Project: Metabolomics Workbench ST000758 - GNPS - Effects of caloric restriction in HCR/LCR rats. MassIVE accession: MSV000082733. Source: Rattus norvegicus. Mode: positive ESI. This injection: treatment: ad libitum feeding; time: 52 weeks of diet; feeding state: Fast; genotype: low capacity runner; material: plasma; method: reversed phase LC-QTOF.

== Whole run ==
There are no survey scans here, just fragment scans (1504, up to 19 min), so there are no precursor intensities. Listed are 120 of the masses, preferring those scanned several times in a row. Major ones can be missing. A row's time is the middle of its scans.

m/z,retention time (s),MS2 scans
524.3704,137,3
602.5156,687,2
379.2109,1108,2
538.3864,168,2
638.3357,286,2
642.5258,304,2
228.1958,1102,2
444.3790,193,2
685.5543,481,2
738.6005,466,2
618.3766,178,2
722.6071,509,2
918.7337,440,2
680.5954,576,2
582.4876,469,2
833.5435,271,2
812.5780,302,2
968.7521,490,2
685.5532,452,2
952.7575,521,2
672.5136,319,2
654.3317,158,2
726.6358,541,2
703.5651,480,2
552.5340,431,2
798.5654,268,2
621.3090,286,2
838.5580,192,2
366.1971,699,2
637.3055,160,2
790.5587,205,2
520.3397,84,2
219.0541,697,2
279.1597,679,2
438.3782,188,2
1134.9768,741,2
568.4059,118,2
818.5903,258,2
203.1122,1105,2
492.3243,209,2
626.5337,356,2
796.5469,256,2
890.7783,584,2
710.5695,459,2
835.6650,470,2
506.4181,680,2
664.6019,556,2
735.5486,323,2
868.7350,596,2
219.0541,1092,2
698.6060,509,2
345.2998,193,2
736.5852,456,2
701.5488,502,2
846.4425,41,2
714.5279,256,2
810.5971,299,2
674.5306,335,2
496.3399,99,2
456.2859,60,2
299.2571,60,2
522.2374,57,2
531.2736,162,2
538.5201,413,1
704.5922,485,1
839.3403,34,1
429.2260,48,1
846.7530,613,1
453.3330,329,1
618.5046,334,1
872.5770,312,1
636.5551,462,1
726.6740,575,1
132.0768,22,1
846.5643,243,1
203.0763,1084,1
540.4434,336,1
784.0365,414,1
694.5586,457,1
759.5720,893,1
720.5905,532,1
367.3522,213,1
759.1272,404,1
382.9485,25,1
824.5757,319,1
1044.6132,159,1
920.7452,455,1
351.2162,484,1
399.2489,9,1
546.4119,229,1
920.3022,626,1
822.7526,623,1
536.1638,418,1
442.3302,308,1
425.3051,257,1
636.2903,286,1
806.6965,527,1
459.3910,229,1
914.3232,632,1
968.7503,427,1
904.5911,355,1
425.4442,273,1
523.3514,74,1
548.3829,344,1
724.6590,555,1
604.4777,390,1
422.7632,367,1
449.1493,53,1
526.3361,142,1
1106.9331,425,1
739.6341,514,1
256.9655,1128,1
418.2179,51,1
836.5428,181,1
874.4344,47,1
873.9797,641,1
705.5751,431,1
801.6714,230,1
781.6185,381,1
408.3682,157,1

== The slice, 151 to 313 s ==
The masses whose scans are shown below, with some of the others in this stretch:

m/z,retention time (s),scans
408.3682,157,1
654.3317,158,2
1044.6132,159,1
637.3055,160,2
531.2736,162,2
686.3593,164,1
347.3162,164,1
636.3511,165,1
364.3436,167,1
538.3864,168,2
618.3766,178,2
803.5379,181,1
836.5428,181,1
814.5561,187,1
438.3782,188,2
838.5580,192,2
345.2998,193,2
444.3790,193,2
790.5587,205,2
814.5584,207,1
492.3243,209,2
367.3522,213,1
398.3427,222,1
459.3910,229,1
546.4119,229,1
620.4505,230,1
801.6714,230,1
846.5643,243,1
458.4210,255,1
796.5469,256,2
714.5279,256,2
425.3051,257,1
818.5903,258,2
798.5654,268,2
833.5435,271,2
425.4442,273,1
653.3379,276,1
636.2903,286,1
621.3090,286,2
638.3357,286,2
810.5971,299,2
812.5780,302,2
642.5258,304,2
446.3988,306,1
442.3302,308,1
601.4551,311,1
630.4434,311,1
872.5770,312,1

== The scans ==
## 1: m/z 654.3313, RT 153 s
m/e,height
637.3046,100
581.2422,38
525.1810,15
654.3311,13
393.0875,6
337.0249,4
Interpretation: [M+NH4]+ of C33H50O8P2; best candidate, uncertain: CC(C)(C)c1ccc(OP2(=O)OCC3(CO2)COP(=O)(Oc2ccc(C(C)(C)C)cc2C(C)(C)C)OC3)c(C(C)(C)C)c1.
Candidates for C33H50O8P2 [M+NH4]+, with the chance of each:
CC(C)(C)c1ccc(OP2(=O)OCC3(CO2)COP(=O)(Oc2ccc(C(C)(C)C)cc2C(C)(C)C)OC3)c(C(C)(C)C)c1, p=63%
something else, p=37%
Fragment ions:
337.0249 = C11H15O8P2+
393.0875 = C15H23O8P2+
525.1810 = C25H35O8P2+
581.2422 = C29H43O8P2+ (C4H11N lost)
637.3046 = C33H51O8P2+ (NH3 lost)
654.3311 = C33H54NO8P2+ (precursor)

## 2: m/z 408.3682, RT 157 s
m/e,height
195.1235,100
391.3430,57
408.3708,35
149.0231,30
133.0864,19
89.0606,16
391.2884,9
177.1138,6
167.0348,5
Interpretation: [M+NH4]+ of C22H46O5; a weak lead is 2-[2-[2-(2-tetradecoxyethoxy)ethoxy]ethoxy]ethanol, CCCCCCCCCCCCCCOCCOCCOCCOCCO or something close to it.
Fragment ions:
195.1235 = C8H19O5+
391.3430 = C22H47O5+ (NH3 lost)
408.3708 = C22H50NO5+ (precursor)

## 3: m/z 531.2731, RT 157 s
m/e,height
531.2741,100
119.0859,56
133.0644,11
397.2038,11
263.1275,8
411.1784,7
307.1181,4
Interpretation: Tentative composition C33H39O6+. Another ion of the same compound would help confirm this.
Fragment ions:
119.0859 = C9H11+
133.0644 = C9H9O+
263.1275 = C15H19O4+
307.1181 = C16H19O6+
397.2038 = C24H29O5+
531.2741 = C33H39O6+ (precursor)

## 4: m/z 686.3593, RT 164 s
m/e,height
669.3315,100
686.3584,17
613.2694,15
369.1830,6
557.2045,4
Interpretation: Formula candidates: C43H48N3O5+ 0.19. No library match.

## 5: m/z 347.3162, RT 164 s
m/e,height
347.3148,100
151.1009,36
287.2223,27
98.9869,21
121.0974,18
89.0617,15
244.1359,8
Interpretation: Tentative composition C20H43O4+. A better scan would help confirm this.

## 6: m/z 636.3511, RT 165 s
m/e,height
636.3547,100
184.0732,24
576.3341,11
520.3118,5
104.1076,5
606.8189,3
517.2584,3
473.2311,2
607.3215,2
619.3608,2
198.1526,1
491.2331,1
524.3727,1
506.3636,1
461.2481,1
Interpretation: Neutral losses: C2H4O2 to 576.3341. By mass alone: 104.1076 C5H14NO+. Commonly read as 104.1076 (choline), though other structures fit. Formula: undetermined. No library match.

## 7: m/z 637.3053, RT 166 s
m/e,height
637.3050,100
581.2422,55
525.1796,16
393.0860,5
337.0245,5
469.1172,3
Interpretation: This mass peaks at the same time as that of scan 1, and together they fit one molecule, C33H50O8P2, as [M+NH4]+ there and [M+H]+ here. So this ion is probably C33H51O8P2+.
Fragment ions:
337.0245 = C11H15O8P2+
393.0860 = C15H23O8P2+
469.1172 = C21H27O8P2+
525.1796 = C25H35O8P2+
581.2422 = C29H43O8P2+ (C4H8 lost)
637.3050 = C33H51O8P2+ (precursor)

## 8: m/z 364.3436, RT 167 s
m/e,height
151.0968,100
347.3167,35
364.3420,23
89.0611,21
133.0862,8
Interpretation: [M+NH4]+ of C20H42O4; a weak lead is 2-[2-(2-tetradecoxyethoxy)ethoxy]ethanol, CCCCCCCCCCCCCCOCCOCCOCCO or something close to it.
Fragment ions:
151.0968 = C6H15O4+
347.3167 = C20H43O4+ (NH3 lost)
364.3420 = C20H46NO4+ (precursor)

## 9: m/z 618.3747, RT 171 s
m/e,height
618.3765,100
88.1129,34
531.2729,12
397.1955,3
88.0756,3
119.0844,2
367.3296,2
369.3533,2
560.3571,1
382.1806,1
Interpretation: By mass alone: 88.1129 C5H14N+, 88.0756 C4H10NO+. Formula: undetermined. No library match.

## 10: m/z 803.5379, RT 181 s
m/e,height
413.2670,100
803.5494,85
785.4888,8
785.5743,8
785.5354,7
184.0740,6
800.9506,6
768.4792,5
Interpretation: Tentative composition C48H76NaO8+.
Fragment ions:
413.2670 = C24H38NaO4+
785.5354 = C48H74NaO7+ (H2O lost)
803.5494 = C48H76NaO8+ (precursor)

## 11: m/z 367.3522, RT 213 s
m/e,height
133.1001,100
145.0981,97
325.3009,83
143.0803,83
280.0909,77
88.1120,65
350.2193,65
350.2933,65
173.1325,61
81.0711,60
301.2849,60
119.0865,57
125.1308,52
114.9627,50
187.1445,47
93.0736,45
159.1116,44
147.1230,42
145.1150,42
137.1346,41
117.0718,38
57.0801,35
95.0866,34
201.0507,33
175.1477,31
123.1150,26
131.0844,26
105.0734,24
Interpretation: By mass alone: 119.0865 C9H11+, 95.0866 C7H11+, 88.1120 C5H14N+. Formula: undetermined. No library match.

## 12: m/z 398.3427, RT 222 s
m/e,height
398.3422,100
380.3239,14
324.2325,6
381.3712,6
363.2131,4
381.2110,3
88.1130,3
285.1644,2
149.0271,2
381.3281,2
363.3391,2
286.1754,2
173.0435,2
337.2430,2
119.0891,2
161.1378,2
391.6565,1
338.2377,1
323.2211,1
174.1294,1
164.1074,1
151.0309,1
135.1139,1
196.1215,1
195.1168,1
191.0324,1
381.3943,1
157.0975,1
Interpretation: By mass alone: 164.1074 C10H14NO+, 157.0975 C7H13N2O2+, 88.1130 C5H14N+. Formula: undetermined. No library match.

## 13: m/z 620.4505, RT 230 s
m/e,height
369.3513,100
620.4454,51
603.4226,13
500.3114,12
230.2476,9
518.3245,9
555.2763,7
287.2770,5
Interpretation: Formula candidates: C34H63NNaO7+ 0.96. Top candidate: [M+Na]+ of C34H63NO7. If C34H63NNaO7+: assigned ions: 603.4226 C34H60NaO7+, 230.2476 C14H32NO+. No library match.

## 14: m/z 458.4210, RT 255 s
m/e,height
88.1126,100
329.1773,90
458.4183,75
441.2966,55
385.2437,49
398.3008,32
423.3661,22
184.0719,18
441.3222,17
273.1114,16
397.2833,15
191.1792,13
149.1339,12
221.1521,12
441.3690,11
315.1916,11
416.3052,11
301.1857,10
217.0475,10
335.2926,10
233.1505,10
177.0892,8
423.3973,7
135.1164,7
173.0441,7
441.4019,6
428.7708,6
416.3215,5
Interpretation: By mass alone: 135.1164 C10H15+, 88.1126 C5H14N+. Formula: undetermined. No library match.

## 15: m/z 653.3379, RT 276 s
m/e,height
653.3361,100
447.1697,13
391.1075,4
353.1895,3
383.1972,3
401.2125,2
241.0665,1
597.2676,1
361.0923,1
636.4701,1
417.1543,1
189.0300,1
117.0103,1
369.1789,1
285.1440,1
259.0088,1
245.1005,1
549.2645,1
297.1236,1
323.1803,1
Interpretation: Tentative composition C34H55O8P2+.
Fragment ions:
323.1803 = C25H23+
391.1075 = C16H25O7P2+
447.1697 = C20H33O7P2+
653.3361 = C34H55O8P2+ (precursor)

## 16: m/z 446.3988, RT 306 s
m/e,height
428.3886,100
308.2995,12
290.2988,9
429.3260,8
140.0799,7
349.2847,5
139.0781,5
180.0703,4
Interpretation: Neutral losses: H2O to 428.3886. Formula candidates: C29H52NO2+ 0.84. Top candidate: [M+H]+ of C29H51NO2. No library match.

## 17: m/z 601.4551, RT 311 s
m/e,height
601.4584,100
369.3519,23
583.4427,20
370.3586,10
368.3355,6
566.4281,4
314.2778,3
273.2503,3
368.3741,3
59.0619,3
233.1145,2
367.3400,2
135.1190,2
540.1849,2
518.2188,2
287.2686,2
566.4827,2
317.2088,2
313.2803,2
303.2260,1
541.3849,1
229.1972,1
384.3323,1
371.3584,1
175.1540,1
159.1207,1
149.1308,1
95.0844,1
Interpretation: Tentative composition C36H61N2O5+.

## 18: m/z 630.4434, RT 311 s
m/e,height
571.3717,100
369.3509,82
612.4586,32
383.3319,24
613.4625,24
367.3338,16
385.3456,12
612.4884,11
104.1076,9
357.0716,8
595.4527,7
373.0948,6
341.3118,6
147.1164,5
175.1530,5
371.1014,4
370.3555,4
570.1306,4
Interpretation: Neutral losses: C3H9N to 571.3717. By mass alone: 104.1076 C5H14NO+. Formula: undetermined. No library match.

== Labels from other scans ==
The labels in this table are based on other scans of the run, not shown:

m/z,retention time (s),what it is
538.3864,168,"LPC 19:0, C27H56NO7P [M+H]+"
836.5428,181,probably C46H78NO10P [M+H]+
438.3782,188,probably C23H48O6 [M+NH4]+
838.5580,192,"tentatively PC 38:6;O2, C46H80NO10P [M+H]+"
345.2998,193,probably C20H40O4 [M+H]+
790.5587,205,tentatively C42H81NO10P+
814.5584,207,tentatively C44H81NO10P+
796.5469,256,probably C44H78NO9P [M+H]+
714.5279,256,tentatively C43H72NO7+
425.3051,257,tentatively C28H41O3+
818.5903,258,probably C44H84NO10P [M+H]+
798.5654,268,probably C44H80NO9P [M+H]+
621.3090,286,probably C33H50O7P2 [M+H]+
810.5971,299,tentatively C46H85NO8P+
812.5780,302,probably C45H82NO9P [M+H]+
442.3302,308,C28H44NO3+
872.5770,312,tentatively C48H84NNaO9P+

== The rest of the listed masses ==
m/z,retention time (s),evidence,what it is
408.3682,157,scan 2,"tentatively 2-[2-[2-(2-tetradecoxyethoxy)ethoxy]ethoxy]ethanol or an isomer, C22H46O5 [M+NH4]+, usually a lab contaminant"
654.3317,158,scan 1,"tentatively CC(C)(C)c1ccc(OP2(=O)OCC3(CO2)COP(=O)(Oc2ccc(C(C)(C)C)cc2C(C)(C)C)OC3)c(C(C)(C)C)c1, C33H50O8P2 [M+NH4]+, usually a lab contaminant"
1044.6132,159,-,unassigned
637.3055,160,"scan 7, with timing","probably [M+H]+ of the molecule that gives 654.3317 (C33H50O8P2), usually a lab contaminant"
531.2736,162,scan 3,tentatively C33H39O6+
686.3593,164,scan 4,unassigned
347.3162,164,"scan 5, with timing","probably [M+H]+ of the molecule that gives 364.3436 (tentatively 2-[2-(2-tetradecoxyethoxy)ethoxy]ethanol or an isomer), usually a lab contaminant"
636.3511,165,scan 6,unassigned
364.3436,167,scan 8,"tentatively 2-[2-(2-tetradecoxyethoxy)ethoxy]ethanol or an isomer, C20H42O4 [M+NH4]+, usually a lab contaminant"
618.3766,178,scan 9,unassigned
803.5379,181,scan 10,tentatively C48H76NaO8+
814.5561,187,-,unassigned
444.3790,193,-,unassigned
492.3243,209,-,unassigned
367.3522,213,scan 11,unassigned
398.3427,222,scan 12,unassigned
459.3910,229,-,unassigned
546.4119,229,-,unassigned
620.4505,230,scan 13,unassigned
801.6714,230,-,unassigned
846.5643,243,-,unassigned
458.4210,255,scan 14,unassigned
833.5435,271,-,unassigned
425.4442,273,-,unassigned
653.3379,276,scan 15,tentatively C34H55O8P2+
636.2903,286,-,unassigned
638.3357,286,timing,probably [M+NH4]+ of the molecule that gives 621.3090 (C33H50O7P2)
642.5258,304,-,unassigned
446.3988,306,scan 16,unassigned
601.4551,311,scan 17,tentatively C36H61N2O5+
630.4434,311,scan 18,unassigned

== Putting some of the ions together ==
- At 158 s, 2 masses probably come from one molecule, tentatively CC(C)(C)c1ccc(OP2(=O)OCC3(CO2)COP(=O)(Oc2ccc(C(C)(C)C)cc2C(C)(C)C)OC3)c(C(C)(C)C)c1 (C33H50O8P2), usually a lab contaminant: 654.3317 [M+NH4]+ and 637.3055 [M+H]+.
- At 167 s, 2 masses probably come from one molecule, tentatively 2-[2-(2-tetradecoxyethoxy)ethoxy]ethanol or an isomer (C20H42O4), usually a lab contaminant: 364.3436 [M+NH4]+ and 347.3162 [M+H]+.
- At 286 s, 2 masses probably come from one molecule, C33H50O7P2: 621.3090 [M+H]+ and 638.3357 [M+NH4]+.